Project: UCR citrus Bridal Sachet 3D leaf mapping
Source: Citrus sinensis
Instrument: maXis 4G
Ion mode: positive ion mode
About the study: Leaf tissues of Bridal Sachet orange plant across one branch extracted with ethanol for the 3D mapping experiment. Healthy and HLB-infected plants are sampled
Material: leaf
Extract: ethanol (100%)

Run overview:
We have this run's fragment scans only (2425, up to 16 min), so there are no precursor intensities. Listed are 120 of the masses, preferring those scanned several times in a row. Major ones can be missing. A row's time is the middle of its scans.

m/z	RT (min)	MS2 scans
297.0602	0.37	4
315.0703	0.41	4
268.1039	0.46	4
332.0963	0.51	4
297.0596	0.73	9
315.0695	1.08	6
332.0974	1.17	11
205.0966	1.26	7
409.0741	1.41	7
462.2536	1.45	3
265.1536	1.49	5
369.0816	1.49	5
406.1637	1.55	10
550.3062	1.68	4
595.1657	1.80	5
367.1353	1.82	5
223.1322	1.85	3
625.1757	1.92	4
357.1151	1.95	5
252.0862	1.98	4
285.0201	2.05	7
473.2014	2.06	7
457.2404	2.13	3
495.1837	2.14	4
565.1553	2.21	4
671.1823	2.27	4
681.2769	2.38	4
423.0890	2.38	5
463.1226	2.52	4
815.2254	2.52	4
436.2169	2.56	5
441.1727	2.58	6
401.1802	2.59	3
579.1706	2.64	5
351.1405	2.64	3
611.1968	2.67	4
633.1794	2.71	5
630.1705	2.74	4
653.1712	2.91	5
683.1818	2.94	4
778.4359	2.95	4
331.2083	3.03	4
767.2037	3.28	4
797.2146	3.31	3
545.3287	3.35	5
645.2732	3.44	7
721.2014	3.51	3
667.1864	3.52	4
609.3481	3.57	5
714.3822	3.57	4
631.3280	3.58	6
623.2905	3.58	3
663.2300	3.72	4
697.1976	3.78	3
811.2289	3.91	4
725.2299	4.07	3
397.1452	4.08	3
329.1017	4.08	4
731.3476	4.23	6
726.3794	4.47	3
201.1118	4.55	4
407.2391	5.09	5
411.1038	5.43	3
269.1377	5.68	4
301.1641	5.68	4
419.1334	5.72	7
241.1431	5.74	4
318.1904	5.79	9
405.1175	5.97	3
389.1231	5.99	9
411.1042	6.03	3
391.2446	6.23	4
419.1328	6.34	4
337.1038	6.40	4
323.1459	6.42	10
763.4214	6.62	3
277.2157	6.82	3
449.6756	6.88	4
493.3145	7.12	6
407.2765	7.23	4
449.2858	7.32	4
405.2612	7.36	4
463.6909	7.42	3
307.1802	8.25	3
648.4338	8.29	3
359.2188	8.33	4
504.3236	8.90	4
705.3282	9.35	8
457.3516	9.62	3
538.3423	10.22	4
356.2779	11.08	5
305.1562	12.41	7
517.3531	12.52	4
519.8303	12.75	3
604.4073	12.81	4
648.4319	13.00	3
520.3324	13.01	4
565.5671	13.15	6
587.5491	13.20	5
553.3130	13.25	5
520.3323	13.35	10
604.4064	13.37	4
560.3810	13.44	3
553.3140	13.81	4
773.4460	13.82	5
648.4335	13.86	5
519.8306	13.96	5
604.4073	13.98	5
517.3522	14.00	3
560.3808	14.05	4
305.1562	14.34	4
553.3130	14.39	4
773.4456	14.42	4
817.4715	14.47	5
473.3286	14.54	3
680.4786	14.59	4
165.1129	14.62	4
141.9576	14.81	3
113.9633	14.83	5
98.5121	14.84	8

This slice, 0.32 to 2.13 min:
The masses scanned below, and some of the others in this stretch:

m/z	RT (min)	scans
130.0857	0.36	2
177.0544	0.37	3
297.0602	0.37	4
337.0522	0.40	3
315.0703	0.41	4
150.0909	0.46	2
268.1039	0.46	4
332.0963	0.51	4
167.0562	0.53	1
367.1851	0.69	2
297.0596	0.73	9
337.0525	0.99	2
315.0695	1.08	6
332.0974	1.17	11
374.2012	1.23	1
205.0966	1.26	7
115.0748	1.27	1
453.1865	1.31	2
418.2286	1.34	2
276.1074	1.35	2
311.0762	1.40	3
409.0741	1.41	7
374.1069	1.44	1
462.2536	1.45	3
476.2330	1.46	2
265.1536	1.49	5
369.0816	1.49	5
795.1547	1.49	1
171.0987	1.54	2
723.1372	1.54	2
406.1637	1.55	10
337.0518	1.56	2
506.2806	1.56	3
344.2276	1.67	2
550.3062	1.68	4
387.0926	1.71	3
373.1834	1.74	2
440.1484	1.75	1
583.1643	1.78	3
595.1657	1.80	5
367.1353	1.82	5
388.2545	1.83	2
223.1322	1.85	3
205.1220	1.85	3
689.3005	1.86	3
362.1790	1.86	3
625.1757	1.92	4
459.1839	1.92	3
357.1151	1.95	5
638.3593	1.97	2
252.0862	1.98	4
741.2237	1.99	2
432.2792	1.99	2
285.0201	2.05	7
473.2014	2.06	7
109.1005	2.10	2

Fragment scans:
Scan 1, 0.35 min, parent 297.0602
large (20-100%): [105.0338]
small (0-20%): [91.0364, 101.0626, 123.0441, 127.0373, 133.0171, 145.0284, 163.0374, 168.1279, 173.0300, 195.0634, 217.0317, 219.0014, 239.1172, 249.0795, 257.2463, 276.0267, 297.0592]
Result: Best ion formula, uncertain: C13H13O8+.
Peak assignments: 297.0592 = C13H13O8+ precursor | 217.0317 = C8H9O7+ (loss of C5H4O) | 195.0634 = C10H11O4+ | 163.0374 = C9H7O3+ | 145.0284 = C9H5O2+ | 127.0373 = C6H7O3+ | 123.0441 = C7H7O2+ | 105.0338 = C7H5O+

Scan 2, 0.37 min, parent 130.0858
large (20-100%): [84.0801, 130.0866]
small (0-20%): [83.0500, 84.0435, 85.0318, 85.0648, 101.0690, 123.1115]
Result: Ion formula C6H12NO2+; adduct and structure open. This scan alone may not settle the call.
Peak assignments: 130.0866 = C6H12NO2+ precursor | 85.0648 = C5H9O+ (loss of CH3NO) | 84.0801 = C5H10N+ (loss of CH2O2) | 84.0435 = C4H6NO+ (loss of C2H6O) | 83.0500 = C5H7O+ (loss of CH5NO)

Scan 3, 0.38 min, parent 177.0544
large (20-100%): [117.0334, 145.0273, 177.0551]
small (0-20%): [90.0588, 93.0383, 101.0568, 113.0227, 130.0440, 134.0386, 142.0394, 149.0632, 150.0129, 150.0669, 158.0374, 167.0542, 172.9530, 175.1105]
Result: C10H9O3+; most likely C10H8O3 as [M+H]+. No structure assigned.

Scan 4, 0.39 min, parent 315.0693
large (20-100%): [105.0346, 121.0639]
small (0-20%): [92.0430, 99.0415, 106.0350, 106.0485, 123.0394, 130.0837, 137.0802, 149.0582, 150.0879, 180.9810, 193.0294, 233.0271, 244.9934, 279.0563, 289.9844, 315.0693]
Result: Best ion formula, uncertain: C14H11N4O5+. This scan alone may not settle the call.

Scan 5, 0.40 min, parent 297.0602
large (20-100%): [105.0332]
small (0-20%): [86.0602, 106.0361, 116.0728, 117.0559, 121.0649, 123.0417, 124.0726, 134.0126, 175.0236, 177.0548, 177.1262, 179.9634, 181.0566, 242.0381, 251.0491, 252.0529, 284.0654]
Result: Candidate ion formulas, none certain: C10H13F3N2O3P+ 0.11. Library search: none.

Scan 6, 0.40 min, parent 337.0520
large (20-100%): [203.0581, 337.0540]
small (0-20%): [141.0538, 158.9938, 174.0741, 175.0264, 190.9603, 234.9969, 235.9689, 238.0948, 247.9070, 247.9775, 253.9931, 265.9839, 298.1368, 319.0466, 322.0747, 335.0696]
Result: Ion formula C13H14NaO9+; adduct and structure open. Another ion of the same compound would help confirm this. Much of the strong signal is not assigned to this ion.

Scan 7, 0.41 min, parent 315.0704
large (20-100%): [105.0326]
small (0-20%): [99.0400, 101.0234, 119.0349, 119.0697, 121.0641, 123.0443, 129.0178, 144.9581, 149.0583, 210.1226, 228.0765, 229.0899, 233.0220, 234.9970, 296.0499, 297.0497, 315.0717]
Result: Best ion formula, uncertain: C14H11N4O5+. This scan alone may not settle the call.
Peak assignments: 315.0717 = C14H11N4O5+ precursor | 228.0765 = C12H10N3O2+ (loss of C2HNO3) | 123.0443 = C7H7O2+ | 105.0326 = C7H5O+ | 101.0234 = C4H5O3+

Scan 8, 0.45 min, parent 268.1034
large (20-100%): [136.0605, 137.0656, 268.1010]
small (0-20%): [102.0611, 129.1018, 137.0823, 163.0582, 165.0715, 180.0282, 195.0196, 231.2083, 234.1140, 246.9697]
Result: C10H14N5O4+; most likely C10H13N5O4 as [M+H]+. No structure assigned.
Chance of each structure for C10H13N5O4 [M+H]+: 0.34 Adenosine, Nc1ncnc2c1ncn2C1OC(CO)C(O)C1O | 0.07 2-(6-aminopurin-9-yl)-5-methoxyoxolane-3,4-diol, COC1OC(n2cnc3c(N)ncnc32)C(O)C1O | 0.03 2-(hydroxymethyl)-5-(2-imino-1H-purin-9-yl)oxolane-3,4-diol, N=c1nc2c(c[nH]1)ncn2C1OC(CO)C(O)C1O | 0.56 not listed
Peak assignments: 268.1010 = C10H14N5O4+ precursor | 137.0823 = C6H9N4+

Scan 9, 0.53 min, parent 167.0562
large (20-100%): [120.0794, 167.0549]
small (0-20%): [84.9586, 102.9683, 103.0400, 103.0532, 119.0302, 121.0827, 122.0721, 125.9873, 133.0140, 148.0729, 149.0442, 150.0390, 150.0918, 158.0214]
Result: Neutral losses: H2O to 149.0442, CH2O2 + H2O to 103.0400. No formula scored well. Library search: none.

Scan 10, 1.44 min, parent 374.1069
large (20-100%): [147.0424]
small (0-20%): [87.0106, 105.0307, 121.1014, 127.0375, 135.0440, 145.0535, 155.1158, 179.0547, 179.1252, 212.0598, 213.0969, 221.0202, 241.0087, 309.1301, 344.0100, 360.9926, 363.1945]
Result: Best ion formula, uncertain: C15H20NO10+. Another ion of the same compound would help confirm this.
Peak assignments: 179.0547 = C6H11O6+ | 147.0424 = C9H7O2+ | 135.0440 = C8H7O2+ | 127.0375 = C6H7O3+ | 121.1014 = C9H13+

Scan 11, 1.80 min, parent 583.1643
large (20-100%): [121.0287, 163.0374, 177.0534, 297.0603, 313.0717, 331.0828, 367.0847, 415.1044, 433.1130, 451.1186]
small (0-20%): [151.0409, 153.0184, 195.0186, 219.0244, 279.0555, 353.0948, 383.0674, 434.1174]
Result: Best ion formula, uncertain: C26H31O15+.
Peak assignments: 451.1186 = C21H23O11+ | 367.0847 = C13H19O12+ | 313.0717 = C17H13O6+ | 297.0603 = C13H13O8+ | 177.0534 = C10H9O3+ | 163.0374 = C9H7O3+ | 153.0184 = C7H5O4+ | 121.0287 = C7H5O2+

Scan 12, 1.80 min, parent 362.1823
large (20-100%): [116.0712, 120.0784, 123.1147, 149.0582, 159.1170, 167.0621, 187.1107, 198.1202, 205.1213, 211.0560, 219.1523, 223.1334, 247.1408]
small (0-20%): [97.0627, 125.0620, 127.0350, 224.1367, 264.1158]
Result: Best ion formula, uncertain: C16H28NO8+. This scan alone may not settle the call.
Peak assignments: 223.1334 = C13H19O3+ | 205.1213 = C13H17O2+ | 187.1107 = C13H15O+ | 159.1170 = C12H15+ | 149.0582 = C9H9O2+

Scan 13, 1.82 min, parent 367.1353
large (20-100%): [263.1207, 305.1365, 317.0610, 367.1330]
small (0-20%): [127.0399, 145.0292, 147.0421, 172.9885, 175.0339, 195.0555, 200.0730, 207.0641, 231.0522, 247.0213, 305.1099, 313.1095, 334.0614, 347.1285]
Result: Best ion formula, uncertain: C16H24NaO8+. This scan alone may not settle the call.

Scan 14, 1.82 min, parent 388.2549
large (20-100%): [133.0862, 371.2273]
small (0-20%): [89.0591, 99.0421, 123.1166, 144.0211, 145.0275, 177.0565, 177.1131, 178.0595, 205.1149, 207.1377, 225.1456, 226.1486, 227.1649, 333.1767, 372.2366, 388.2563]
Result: Likely Octaethylene glycol, OCCOCCOCCOCCOCCOCCOCCOCCO (C16H34O9, [M+NH4]+). Likely class: Organooxygen compounds. This scan alone may not settle the call.
Chance of each structure for C16H34O9 [M+NH4]+: 0.85 Octaethylene glycol, OCCOCCOCCOCCOCCOCCOCCOCCO | 0.15 not listed
Peak assignments: 388.2563 = C16H38NO9+ precursor | 371.2273 = C16H35O9+ (loss of NH3) | 227.1649 = C13H23O3+ | 225.1456 = C13H21O3+ | 207.1377 = C13H19O2+ | 177.1131 = C8H17O4+ | 145.0275 = C9H5O2+ | 133.0862 = C6H13O3+ | 123.1166 = C9H15+ | 99.0421 = C5H7O2+ | 89.0591 = C4H9O2+

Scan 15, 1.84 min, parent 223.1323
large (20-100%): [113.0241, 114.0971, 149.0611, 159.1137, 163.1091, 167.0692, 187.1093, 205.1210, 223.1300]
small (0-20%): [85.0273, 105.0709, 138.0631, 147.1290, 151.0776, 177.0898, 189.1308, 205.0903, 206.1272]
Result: Best ion formula, uncertain: C13H19O3+.

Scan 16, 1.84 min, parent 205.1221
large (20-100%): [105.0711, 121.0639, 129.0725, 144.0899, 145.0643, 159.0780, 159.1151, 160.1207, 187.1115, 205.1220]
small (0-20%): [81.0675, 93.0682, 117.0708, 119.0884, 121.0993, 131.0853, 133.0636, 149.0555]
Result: C13H17O2+; most likely C13H16O2 as [M+H]+. No structure assigned.
Chance of each structure for C13H16O2 [M+H]+: 0.18 4,5a,6,9,9a,9b-hexahydro-1H-dibenzofuran-4a-carbaldehyde, O=CC12CC=CCC1C1CC=CCC1O2 | 0.05 C#CC1CCC2(C)C=CC(=O)C(O)C2C1 | 0.77 not listed
Peak assignments: 205.1220 = C13H17O2+ precursor | 187.1115 = C13H15O+ (loss of H2O) | 159.1151 = C12H15+ (loss of CH2O2) | 145.0643 = C10H9O+ (loss of C3H8O) | 133.0636 = C9H9O+ (loss of C4H8O) | 131.0853 = C10H11+ (loss of C3H6O2) | 121.0993 = C9H13+ (loss of C4H4O2) | 121.0639 = C8H9O+ (loss of C5H8O) | 117.0708 = C9H9+ (loss of C4H8O2) | 105.0711 = C8H9+ | 93.0682 = C7H9+

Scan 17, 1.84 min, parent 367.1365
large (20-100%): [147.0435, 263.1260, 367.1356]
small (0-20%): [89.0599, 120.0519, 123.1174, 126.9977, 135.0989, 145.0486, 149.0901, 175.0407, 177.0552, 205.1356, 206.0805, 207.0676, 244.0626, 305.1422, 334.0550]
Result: Best ion formula, uncertain: C16H24NaO8+. This scan alone may not settle the call.

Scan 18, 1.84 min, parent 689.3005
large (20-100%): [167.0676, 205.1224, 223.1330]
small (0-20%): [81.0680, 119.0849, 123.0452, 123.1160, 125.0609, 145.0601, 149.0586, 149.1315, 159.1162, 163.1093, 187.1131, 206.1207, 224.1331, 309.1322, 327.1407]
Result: Best ion formula, uncertain: C32H49O16+.
Peak assignments: 327.1407 = C16H23O7+ | 309.1322 = C16H21O6+ | 223.1330 = C13H19O3+ | 205.1224 = C13H17O2+ | 159.1162 = C12H15+ | 149.1315 = C11H17+ | 149.0586 = C9H9O2+ | 123.1160 = C9H15+ | 119.0849 = C9H11+ | 81.0680 = C6H9+

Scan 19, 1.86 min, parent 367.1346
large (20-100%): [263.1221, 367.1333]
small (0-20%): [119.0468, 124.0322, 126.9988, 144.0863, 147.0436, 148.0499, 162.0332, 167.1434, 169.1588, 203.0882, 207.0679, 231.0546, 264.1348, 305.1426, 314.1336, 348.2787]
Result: Best ion formula, uncertain: C16H24NaO8+. This scan alone may not settle the call.
Peak assignments: 367.1333 = C16H24NaO8+ precursor | 263.1221 = C13H20NaO4+ | 203.0882 = C7H16NaO5+ | 169.1588 = C11H21O+ | 167.1434 = C11H19O+ | 147.0436 = C9H7O2+ | 126.9988 = C3H4NaO4+ | 119.0468 = C6H8NaO+

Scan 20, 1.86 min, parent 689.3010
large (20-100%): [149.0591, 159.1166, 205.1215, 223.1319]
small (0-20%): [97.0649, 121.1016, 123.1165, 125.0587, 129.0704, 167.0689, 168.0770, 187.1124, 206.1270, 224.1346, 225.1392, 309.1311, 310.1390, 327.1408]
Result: Best ion formula, uncertain: C32H49O16+.
Peak assignments: 309.1311 = C16H21O6+ | 223.1319 = C13H19O3+ | 205.1215 = C13H17O2+ | 187.1124 = C13H15O+ | 167.0689 = C9H11O3+ | 159.1166 = C12H15+ | 149.0591 = C9H9O2+ | 125.0587 = C7H9O2+ | 123.1165 = C9H15+ | 121.1016 = C9H13+ | 97.0649 = C6H9O+

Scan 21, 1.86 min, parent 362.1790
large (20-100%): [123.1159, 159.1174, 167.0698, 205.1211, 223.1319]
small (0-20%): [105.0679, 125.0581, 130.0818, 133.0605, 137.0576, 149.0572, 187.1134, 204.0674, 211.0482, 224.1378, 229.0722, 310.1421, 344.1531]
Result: C16H28NO8+; most likely C16H24O8 as [M+NH4]+. No structure assigned.
Peak assignments: 223.1319 = C13H19O3+ | 205.1211 = C13H17O2+ | 167.0698 = C9H11O3+ | 159.1174 = C12H15+ | 125.0581 = C7H9O2+ | 123.1159 = C9H15+

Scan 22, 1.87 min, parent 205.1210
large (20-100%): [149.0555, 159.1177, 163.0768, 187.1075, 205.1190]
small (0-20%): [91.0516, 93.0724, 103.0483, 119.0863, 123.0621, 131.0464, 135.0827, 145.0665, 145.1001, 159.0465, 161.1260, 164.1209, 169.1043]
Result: Neutral losses: C2H4O2 to 145.1001. No formula scored well. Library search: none.

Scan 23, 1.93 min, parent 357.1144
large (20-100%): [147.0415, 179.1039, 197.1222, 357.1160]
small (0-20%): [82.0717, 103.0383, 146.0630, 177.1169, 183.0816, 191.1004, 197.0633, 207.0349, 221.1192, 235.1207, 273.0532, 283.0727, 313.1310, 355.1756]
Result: Best ion formula, uncertain: C14H22NaO9+. Another ion of the same compound would help confirm this.

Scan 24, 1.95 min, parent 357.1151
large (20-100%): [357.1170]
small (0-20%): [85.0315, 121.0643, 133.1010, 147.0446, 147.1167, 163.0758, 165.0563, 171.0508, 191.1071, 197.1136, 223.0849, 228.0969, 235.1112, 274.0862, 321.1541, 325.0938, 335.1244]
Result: Fragments with one fitting formula: 147.1167 C11H15+, 133.1010 C10H13+. No formula scored well. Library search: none.

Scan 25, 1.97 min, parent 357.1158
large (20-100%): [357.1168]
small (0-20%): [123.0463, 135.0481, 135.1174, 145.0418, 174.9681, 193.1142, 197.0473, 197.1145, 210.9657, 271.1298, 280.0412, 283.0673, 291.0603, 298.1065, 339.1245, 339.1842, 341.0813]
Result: Best ion formula, uncertain: C16H21O9+. Possibly formed in the source.

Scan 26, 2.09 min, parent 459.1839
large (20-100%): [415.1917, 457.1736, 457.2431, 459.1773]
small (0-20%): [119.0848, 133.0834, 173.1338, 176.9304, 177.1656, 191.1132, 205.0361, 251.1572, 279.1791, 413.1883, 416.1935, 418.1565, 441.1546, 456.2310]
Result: Best ion formula, uncertain: C19H32NaO11+. This spectrum alone may not be enough to confirm it. Much of the strong signal is not assigned to this ion.

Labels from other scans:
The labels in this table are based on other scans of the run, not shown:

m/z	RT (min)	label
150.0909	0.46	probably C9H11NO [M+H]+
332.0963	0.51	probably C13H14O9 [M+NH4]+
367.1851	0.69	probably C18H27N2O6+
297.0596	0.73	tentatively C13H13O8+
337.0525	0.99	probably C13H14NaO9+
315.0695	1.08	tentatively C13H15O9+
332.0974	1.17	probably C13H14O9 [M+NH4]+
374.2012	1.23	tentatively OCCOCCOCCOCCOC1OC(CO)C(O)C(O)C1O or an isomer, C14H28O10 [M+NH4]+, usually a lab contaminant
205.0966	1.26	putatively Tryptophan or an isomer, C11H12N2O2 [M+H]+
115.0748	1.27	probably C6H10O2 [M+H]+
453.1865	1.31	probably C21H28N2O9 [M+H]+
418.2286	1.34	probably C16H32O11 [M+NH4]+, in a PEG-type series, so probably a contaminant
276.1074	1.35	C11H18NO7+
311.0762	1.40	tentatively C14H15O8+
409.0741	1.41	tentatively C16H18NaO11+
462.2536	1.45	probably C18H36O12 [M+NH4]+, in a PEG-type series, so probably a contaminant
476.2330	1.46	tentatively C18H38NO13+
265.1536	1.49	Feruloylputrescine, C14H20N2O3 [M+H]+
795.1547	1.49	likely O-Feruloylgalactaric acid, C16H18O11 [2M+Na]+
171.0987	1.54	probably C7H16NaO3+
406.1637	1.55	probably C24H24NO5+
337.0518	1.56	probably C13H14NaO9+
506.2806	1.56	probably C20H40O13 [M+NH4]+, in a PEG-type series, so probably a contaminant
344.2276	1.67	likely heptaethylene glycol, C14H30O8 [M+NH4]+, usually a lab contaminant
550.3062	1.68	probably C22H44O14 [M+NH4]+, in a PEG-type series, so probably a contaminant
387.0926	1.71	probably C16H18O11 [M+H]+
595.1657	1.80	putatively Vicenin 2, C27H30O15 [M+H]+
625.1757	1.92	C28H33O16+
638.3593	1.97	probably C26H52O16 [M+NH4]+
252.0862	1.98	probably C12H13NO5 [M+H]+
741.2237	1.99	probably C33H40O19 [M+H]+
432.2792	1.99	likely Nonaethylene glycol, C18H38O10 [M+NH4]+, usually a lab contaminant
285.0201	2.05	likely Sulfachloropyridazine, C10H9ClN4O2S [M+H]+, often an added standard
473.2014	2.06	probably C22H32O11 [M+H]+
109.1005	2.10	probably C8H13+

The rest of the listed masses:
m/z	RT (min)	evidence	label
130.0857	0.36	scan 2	probably C6H12NO2+
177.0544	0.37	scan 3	probably C10H8O3 [M+H]+
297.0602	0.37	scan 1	tentatively C13H13O8+
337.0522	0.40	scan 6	probably C13H14NaO9+ (the spectrum may be mixed)
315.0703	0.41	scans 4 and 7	tentatively C14H11N4O5+
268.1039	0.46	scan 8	probably C10H13N5O4 [M+H]+
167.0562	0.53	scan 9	not assigned
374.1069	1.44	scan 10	tentatively C15H20NO10+
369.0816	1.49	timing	probably [M+H-H2O]+ of the molecule that gives 795.1547 (likely O-Feruloylgalactaric acid)
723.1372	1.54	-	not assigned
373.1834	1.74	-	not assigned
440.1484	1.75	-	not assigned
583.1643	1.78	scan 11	tentatively C26H31O15+
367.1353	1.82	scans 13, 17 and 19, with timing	probably [M+Na]+ of the molecule that gives 362.1790 (C16H24O8)
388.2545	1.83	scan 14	likely Octaethylene glycol, C16H34O9 [M+NH4]+, usually a lab contaminant
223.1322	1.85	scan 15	tentatively C13H19O3+
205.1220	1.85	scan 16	probably C13H16O2 [M+H]+
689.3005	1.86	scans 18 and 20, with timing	probably [2M+H]+ of the molecule that gives 362.1790 (C16H24O8)
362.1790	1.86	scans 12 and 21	probably C16H24O8 [M+NH4]+
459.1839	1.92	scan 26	tentatively C19H32NaO11+ (the spectrum may be mixed)
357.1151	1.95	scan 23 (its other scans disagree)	tentatively C14H22NaO9+

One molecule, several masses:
- At 1.49 min, 2 masses probably come from one molecule, likely O-Feruloylgalactaric acid (C16H18O11): 795.1547 [2M+Na]+ and 369.0816 [M+H-H2O]+.
- At 1.86 min, 3 masses probably come from one molecule, C16H24O8: 362.1790 [M+NH4]+, 367.1353 [M+Na]+ and 689.3005 [2M+H]+.